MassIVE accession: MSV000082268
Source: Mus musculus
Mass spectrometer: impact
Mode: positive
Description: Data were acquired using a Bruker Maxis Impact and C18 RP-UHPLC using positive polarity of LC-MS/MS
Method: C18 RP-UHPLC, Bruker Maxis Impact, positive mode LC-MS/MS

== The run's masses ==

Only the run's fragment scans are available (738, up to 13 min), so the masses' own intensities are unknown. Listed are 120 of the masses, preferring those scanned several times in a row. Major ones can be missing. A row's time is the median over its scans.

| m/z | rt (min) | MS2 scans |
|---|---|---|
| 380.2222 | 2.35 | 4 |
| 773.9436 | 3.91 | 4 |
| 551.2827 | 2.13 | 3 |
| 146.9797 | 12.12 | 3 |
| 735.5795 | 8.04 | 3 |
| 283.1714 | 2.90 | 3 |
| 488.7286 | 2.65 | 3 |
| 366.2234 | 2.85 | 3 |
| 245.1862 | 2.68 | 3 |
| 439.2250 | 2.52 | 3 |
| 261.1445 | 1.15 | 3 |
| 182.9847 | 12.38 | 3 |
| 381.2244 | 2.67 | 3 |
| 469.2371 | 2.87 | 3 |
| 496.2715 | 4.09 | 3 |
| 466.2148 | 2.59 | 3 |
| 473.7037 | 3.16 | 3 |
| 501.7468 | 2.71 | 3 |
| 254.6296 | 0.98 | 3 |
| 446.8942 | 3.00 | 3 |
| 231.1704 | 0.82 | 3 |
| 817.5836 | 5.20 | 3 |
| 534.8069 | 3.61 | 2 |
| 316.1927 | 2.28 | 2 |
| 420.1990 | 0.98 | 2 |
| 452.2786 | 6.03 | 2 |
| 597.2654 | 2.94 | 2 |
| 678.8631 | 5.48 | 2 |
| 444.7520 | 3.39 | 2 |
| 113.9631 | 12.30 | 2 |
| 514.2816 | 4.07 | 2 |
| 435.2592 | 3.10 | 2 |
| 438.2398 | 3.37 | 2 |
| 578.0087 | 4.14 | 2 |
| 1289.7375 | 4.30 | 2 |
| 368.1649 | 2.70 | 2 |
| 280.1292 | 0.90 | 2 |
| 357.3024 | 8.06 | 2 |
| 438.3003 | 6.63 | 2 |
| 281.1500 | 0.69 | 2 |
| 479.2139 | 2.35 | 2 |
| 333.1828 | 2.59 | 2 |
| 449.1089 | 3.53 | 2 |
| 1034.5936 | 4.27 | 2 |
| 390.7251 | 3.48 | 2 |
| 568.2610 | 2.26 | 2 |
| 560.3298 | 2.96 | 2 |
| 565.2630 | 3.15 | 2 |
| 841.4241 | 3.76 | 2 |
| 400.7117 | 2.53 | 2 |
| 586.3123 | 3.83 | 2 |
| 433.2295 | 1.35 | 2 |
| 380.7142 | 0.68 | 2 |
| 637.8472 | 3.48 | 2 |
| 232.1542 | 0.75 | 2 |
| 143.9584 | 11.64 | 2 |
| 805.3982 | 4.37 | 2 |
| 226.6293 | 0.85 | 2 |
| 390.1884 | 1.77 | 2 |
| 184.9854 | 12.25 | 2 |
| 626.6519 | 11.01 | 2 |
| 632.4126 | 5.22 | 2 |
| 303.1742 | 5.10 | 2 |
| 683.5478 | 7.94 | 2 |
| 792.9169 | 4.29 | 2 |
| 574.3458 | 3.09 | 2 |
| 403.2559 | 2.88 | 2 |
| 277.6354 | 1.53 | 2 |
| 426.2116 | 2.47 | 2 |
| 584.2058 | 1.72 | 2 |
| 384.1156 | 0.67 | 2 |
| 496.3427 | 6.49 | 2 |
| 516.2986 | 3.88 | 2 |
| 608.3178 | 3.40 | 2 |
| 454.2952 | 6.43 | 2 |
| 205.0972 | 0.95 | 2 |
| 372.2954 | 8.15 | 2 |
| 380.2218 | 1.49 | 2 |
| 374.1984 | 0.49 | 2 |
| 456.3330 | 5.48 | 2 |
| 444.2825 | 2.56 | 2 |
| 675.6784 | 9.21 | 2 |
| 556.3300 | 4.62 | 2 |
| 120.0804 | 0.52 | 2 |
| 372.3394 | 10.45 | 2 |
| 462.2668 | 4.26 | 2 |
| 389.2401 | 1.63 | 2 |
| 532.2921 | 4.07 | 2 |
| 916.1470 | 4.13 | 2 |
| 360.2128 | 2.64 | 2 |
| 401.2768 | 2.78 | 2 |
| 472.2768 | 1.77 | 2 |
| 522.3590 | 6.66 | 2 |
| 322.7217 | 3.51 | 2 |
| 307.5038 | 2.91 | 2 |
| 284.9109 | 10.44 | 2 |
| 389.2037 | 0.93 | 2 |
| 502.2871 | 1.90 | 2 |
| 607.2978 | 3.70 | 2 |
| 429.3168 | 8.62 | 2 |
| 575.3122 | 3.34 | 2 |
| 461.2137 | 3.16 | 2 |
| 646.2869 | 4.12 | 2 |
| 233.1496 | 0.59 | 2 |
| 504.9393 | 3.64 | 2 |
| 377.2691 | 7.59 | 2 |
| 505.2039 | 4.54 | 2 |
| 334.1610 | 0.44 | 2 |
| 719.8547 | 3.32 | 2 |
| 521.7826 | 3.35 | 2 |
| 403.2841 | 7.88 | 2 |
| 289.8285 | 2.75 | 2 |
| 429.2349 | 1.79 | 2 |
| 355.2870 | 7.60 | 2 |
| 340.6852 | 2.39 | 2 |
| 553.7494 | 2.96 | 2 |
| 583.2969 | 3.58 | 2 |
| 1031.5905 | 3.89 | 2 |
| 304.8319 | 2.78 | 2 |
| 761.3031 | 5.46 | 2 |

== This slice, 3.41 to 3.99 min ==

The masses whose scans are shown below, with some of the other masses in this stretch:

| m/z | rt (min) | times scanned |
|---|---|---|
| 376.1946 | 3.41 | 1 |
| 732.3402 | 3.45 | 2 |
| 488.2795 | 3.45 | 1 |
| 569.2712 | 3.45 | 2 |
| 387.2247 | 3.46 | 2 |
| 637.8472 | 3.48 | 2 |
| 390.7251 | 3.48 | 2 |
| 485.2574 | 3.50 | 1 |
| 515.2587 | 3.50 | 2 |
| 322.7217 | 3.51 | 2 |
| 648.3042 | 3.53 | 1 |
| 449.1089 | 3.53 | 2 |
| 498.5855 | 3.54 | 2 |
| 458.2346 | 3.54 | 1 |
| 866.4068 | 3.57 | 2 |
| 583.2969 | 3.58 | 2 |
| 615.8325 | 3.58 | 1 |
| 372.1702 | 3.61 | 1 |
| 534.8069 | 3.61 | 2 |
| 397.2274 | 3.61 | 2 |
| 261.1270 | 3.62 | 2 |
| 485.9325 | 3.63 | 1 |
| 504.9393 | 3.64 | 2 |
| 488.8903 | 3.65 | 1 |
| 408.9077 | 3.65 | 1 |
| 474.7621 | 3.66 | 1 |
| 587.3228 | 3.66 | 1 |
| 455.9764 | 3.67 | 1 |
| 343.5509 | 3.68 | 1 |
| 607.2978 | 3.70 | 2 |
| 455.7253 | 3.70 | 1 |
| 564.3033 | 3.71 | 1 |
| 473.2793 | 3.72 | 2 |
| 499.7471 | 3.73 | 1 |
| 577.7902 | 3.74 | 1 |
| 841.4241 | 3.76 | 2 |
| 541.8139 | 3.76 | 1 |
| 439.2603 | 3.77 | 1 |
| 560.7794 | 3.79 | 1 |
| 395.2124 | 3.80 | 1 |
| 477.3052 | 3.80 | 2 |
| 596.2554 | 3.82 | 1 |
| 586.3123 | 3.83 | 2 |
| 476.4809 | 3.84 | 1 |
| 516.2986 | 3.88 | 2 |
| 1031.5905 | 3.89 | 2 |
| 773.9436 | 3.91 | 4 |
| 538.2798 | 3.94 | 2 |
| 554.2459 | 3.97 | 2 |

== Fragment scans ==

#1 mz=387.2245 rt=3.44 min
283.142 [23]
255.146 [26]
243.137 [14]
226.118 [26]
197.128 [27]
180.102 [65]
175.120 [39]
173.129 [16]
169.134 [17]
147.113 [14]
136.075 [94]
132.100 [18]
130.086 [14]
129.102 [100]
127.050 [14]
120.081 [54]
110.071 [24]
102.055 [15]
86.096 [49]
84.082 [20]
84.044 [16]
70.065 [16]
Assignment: Fragments with one fitting formula: 102.055 C4H8NO2+, 86.096 C5H12N+, 84.082 C5H10N+, 70.065 C4H8N+. Commonly read as 86.096 (leucine or isoleucine immonium), 84.082 (lysine or pipecolate immonium), 70.065 (proline immonium), though other structures fit. No formula scored well. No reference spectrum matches.

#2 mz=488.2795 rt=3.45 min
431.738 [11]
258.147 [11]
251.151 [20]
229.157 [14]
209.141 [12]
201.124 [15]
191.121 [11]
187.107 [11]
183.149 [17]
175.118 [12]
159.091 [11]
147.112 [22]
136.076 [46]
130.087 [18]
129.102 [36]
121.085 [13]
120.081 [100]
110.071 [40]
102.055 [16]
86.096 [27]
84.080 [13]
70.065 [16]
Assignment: Best ion formula, uncertain: C26H38N3O6+. This ion alone may not settle the call.
Peak formulas, by exact mass: 229.157 C16H21O+; 201.124 C9H17N2O3+; 187.107 C8H15N2O3+; 183.149 C10H19N2O+; 159.091 C10H11N2+; 147.112 C6H15N2O2+; 136.076 C8H10NO+; 130.087 C6H12NO2+; 110.071 C5H8N3+; 102.055 C4H8NO2+; 86.096 C5H12N+; 84.080 C5H10N+; 70.065 C4H8N+

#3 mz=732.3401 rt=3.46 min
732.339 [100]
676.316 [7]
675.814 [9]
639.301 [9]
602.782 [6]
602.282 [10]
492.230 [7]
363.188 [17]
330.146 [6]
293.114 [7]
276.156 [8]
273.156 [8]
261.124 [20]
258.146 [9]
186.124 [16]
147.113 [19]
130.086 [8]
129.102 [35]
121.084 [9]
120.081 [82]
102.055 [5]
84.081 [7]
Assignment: Fragments with one fitting formula: 102.055 C4H8NO2+, 84.081 C5H10N+. No formula scored well. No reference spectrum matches.

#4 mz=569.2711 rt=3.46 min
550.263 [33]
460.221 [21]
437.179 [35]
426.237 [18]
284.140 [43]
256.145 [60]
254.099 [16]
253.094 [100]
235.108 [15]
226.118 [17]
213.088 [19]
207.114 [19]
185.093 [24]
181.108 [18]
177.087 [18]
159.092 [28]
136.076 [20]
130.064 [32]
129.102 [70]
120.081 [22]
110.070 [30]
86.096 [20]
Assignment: Fragments with one fitting formula: 86.096 C5H12N+. Commonly read as 86.096 (leucine or isoleucine immonium), though other structures fit. No formula scored well. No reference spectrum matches.

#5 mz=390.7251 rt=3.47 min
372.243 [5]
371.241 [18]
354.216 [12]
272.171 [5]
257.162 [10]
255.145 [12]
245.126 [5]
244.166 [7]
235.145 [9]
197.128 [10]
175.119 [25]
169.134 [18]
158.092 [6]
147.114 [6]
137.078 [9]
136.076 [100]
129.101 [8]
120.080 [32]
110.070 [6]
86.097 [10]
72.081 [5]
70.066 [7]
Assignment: Fragments with one fitting formula: 86.097 C5H12N+, 72.081 C4H10N+, 70.066 C4H8N+. No formula scored well. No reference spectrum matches.

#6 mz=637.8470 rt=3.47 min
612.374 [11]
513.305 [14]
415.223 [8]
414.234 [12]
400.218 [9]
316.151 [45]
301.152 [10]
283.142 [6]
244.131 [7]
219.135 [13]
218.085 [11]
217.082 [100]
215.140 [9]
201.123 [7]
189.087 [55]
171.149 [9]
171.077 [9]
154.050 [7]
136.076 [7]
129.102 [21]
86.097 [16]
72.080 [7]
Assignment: Fragments with one fitting formula: 86.097 C5H12N+, 72.080 C4H10N+. Commonly read as 86.097 (leucine or isoleucine immonium), though other structures fit. No formula scored well. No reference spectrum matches.

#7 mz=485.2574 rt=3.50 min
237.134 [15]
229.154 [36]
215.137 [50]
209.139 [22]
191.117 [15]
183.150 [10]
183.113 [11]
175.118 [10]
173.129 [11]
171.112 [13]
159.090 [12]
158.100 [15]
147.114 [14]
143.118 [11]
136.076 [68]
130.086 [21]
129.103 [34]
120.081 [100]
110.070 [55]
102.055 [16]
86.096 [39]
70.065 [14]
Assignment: Best ion formula, uncertain: C22H37N4O8+. This spectrum alone may not be enough to confirm it.
Peak formulas, by exact mass: 229.154 C11H21N2O3+; 215.137 C10H19N2O3+; 191.117 C11H15N2O+; 183.150 C10H19N2O+; 183.113 C9H15N2O2+; 175.118 C6H15N4O2+; 173.129 C8H17N2O2+; 171.112 C8H15N2O2+; 159.090 C10H11N2+; 147.114 C6H15N2O2+; 143.118 C7H15N2O+; 136.076 C8H10NO+; 130.086 C6H12NO2+; 110.070 C5H8N3+; 102.055 C4H8NO2+; 86.096 C5H12N+; 70.065 C4H8N+

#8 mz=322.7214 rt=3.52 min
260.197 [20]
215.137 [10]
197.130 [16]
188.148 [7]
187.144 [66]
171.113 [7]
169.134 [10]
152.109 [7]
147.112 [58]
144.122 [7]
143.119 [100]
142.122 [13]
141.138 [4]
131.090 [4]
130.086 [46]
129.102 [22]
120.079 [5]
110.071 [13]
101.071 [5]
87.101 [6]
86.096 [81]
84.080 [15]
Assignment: Fragments with one fitting formula: 86.096 C5H12N+, 84.080 C5H10N+. Commonly read as 86.096 (leucine or isoleucine immonium), 84.080 (lysine or pipecolate immonium), though other structures fit. No formula scored well. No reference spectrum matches.

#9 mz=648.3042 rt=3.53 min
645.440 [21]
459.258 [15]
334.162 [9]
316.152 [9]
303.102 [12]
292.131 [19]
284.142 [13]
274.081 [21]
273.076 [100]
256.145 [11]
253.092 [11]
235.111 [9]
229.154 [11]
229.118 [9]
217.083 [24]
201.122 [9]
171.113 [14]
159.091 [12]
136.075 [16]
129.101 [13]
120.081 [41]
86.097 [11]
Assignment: Fragments with one fitting formula: 86.097 C5H12N+. No formula scored well. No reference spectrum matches.

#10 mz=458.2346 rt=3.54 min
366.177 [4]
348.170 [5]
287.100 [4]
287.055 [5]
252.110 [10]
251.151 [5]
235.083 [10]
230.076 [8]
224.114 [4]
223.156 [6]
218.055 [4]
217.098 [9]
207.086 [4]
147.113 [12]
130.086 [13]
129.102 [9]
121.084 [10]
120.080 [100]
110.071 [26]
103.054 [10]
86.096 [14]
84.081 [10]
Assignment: Fragments with one fitting formula: 86.096 C5H12N+, 84.081 C5H10N+. No formula scored well. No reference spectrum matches.

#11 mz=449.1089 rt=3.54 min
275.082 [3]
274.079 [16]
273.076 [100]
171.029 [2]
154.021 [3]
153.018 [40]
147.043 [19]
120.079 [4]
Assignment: The ion is C21H21O11+.
Peak formulas, by exact mass: 273.076 C15H13O5+ loss of C6H8O6; 153.018 C7H5O4+; 147.043 C9H7O2+

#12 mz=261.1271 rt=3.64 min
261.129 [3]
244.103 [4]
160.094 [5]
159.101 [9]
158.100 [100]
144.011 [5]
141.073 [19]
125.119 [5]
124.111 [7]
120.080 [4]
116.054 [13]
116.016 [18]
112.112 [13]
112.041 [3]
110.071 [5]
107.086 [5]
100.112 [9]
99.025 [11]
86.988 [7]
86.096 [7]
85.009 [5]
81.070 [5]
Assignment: The ion is C11H21N2O3S+. Class: Carboxylic acids and derivatives.
Peak formulas, by exact mass: 261.129 precursor; 158.100 C8H16NS+ loss of C3H5NO3; 144.011 C5H6NO2S+ loss of C6H15NO; 141.073 C8H13S+ loss of C3H8N2O3; 124.111 C8H14N+ loss of C3H7NO3S; 116.054 C5H10NS+ loss of C6H11NO3; 116.016 C4H6NOS+ loss of C7H15NO2; 112.112 C7H14N+ loss of C4H7NO3S; 107.086 C8H11+ loss of C3H10N2O3S; 100.112 C6H14N+ loss of C5H7NO3S; 99.025 C5H7S+ loss of C6H14N2O3; 86.096 C5H12N+ loss of C6H9NO3S; 85.009 C4H5S+ loss of C7H16N2O3; 81.070 C6H9+ loss of C5H12N2O3S

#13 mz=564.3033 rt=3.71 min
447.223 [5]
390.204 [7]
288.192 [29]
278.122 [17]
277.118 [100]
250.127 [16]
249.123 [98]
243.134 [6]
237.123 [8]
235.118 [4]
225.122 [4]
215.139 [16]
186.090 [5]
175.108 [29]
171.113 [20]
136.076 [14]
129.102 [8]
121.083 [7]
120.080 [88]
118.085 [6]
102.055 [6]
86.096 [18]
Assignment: Ion C27H42N5O8+, likely [M+H]+ of C27H41N5O8; structure open.
Candidates for C27H41N5O8 [M+H]+, with the chance of each: CC(C)CC(NC(=O)C(CCC(=O)O)NC(=O)C(N)Cc1ccccc1)C(=O)NCC(=O)NC(C(=O)O)C(C)C (in silico), p=0.12; none of these, p=0.88
Peak formulas, by exact mass: 447.223 C22H31N4O6+ loss of C5H11NO2; 277.118 C14H17N2O4+; 249.123 C13H17N2O3+; 243.134 C11H19N2O4+; 237.123 C12H17N2O3+; 225.122 C11H17N2O3+; 215.139 C10H19N2O3+; 186.090 C12H12NO+; 175.108 C7H15N2O3+; 171.113 C8H15N2O2+; 136.076 C8H10NO+; 118.085 C5H12NO2+; 102.055 C4H8NO2+; 86.096 C5H12N+

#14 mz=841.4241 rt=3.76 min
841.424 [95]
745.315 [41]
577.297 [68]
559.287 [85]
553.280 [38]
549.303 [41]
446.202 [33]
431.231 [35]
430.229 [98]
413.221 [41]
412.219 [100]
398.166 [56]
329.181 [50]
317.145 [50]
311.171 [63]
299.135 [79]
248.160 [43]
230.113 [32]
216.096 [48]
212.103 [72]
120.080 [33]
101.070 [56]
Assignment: Fragments with one fitting formula: 101.070 C4H9N2O+. No formula scored well. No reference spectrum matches.

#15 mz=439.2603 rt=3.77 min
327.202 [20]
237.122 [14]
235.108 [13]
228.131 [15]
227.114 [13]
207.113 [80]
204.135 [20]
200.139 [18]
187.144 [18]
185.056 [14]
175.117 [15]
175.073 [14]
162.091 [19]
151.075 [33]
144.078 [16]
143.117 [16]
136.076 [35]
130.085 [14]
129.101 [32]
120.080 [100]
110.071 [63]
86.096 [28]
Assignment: Fragments with one fitting formula: 86.096 C5H12N+. Commonly read as 86.096 (leucine or isoleucine immonium), though other structures fit. Tentative formulas, best first: C26H35N2O4+, score 0.42. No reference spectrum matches.

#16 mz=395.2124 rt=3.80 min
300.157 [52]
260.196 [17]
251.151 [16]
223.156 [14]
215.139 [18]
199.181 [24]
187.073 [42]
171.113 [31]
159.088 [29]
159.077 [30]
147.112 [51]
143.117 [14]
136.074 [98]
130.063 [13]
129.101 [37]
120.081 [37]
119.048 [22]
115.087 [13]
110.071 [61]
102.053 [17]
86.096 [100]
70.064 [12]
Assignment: Fragments with one fitting formula: 115.087 C5H11N2O+, 102.053 C4H8NO2+, 86.096 C5H12N+, 70.064 C4H8N+. Commonly read as 86.096 (leucine or isoleucine immonium), though other structures fit. No formula scored well. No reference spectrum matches.

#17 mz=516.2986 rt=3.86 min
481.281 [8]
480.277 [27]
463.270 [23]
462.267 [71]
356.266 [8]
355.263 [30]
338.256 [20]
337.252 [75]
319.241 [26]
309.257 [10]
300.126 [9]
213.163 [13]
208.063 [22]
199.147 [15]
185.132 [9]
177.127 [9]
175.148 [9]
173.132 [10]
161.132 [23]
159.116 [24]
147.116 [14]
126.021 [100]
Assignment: Ion C26H46NO7S+, likely [M+H]+ of C26H45NO7S; structure open.
Peak formulas, by exact mass: 480.277 C26H42NO5S+ loss of 2 H2O; 462.267 C26H40NO4S+ loss of 3 H2O; 300.126 C14H22NO4S+; 213.163 C16H21+; 208.063 C7H14NO4S+; 199.147 C15H19+; 185.132 C14H17+; 177.127 C12H17O+; 175.148 C13H19+; 173.132 C13H17+; 161.132 C12H17+; 159.116 C12H15+; 147.116 C11H15+; 126.021 C2H8NO3S+

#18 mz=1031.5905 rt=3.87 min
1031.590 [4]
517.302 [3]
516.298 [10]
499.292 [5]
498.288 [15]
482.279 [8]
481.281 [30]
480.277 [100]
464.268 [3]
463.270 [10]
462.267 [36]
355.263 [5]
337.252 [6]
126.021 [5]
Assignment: The ion is C52H91N2O14S2+. Class: Steroids and steroid derivatives.
Peak formulas, by exact mass: 1031.590 precursor; 126.021 C2H8NO3S+

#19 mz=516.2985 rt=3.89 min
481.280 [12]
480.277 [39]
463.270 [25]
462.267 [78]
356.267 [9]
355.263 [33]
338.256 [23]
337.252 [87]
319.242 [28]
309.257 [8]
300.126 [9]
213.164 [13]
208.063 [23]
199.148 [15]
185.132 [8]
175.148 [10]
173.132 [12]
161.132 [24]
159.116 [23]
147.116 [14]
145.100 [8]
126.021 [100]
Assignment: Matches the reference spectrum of taurohyocholic acid. Formula C26H45NO7S, ion [M+H]+, structure CC(CCC(=O)NCCS(=O)(=O)O)C1CCC2C3C(O)C(O)C4CC(O)CCC4(C)C3CCC12C.
Peak formulas, by exact mass: 480.277 C26H42NO5S+ loss of 2 H2O; 462.267 C26H40NO4S+ loss of 3 H2O; 300.126 C14H22NO4S+; 213.164 C16H21+; 208.063 C7H14NO4S+; 199.148 C15H19+; 185.132 C14H17+; 175.148 C13H19+; 173.132 C13H17+; 161.132 C12H17+; 159.116 C12H15+; 147.116 C11H15+; 145.100 C11H13+; 126.021 C2H8NO3S+

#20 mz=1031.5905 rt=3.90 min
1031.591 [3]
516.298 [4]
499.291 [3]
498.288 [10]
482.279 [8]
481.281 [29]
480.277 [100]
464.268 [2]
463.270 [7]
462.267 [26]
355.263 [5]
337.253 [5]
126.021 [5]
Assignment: The ion is C52H91N2O14S2+. Class: Steroids and steroid derivatives.
Peak formulas, by exact mass: 1031.591 precursor; 126.021 C2H8NO3S+

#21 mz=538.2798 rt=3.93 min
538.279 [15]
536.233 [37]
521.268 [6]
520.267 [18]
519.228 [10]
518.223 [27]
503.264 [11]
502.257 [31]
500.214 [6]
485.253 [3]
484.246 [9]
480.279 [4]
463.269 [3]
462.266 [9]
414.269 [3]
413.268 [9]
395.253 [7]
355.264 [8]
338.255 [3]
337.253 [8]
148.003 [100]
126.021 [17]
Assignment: Appears at about the same time as scan 19, and the two masses fit one molecule, C26H45NO7S, as [M+H]+ there and [M+Na]+ here. The ion is then C26H45NNaO7S+.
Peak formulas, by exact mass: 538.279 precursor; 520.267 C26H43NNaO6S+ loss of H2O; 126.021 C2H8NO3S+

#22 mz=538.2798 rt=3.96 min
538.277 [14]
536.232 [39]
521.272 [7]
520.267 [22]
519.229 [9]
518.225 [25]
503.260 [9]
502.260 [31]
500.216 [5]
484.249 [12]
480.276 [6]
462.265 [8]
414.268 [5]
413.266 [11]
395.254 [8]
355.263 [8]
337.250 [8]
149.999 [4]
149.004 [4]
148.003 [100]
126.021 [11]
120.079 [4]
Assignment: Elutes with scan 19, and together they fit one molecule, C26H45NO7S, as [M+H]+ there and [M+Na]+ here. So this ion is probably C26H45NNaO7S+.
Peak formulas, by exact mass: 538.277 precursor; 520.267 C26H43NNaO6S+ loss of H2O; 126.021 C2H8NO3S+

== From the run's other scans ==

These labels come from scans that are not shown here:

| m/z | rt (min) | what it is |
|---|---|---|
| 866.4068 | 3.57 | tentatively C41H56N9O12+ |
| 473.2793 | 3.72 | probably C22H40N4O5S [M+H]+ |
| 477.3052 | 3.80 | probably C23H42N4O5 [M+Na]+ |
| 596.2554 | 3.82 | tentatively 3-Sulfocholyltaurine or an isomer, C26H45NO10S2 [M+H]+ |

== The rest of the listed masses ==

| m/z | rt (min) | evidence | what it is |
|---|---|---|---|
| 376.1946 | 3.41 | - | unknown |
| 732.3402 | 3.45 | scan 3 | unknown |
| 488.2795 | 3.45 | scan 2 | tentatively C26H38N3O6+ |
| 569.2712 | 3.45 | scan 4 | unknown |
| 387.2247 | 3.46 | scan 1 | unknown |
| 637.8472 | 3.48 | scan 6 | unknown |
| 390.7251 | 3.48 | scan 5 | unknown |
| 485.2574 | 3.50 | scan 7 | tentatively C22H37N4O8+ |
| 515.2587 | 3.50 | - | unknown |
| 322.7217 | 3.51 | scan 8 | unknown |
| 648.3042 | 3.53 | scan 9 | unknown |
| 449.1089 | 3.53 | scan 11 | C21H21O11+ |
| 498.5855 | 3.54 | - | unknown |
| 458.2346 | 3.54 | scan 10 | unknown |
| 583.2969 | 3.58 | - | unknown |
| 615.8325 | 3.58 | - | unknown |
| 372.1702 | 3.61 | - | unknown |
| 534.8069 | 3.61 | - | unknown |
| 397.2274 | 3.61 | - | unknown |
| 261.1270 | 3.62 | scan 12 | C11H21N2O3S+ |
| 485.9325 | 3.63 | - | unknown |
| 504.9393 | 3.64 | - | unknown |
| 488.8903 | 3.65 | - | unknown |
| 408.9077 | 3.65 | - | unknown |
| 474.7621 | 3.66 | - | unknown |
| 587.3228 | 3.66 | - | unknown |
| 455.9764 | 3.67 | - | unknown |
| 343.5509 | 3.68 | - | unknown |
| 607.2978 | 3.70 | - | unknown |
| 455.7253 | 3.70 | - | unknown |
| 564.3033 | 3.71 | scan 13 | probably C27H41N5O8 [M+H]+ |
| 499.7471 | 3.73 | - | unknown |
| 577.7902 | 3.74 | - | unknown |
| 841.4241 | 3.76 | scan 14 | unknown |
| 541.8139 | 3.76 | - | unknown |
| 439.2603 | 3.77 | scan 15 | unknown |
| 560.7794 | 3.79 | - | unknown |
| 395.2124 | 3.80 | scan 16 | unknown |
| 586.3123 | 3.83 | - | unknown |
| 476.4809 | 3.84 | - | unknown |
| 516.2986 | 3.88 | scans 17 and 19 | putatively taurohyocholic acid, C26H45NO7S [M+H]+ |
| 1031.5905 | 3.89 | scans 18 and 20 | C52H91N2O14S2+ |
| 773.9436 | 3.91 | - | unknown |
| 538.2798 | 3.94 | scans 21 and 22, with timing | probably [M+Na]+ of the molecule that gives 516.2986 (putatively taurohyocholic acid) |
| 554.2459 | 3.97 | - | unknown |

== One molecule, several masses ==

- At 3.88 min, 2 masses probably come from one molecule, putatively taurohyocholic acid (C26H45NO7S): 516.2986 [M+H]+ and 538.2798 [M+Na]+.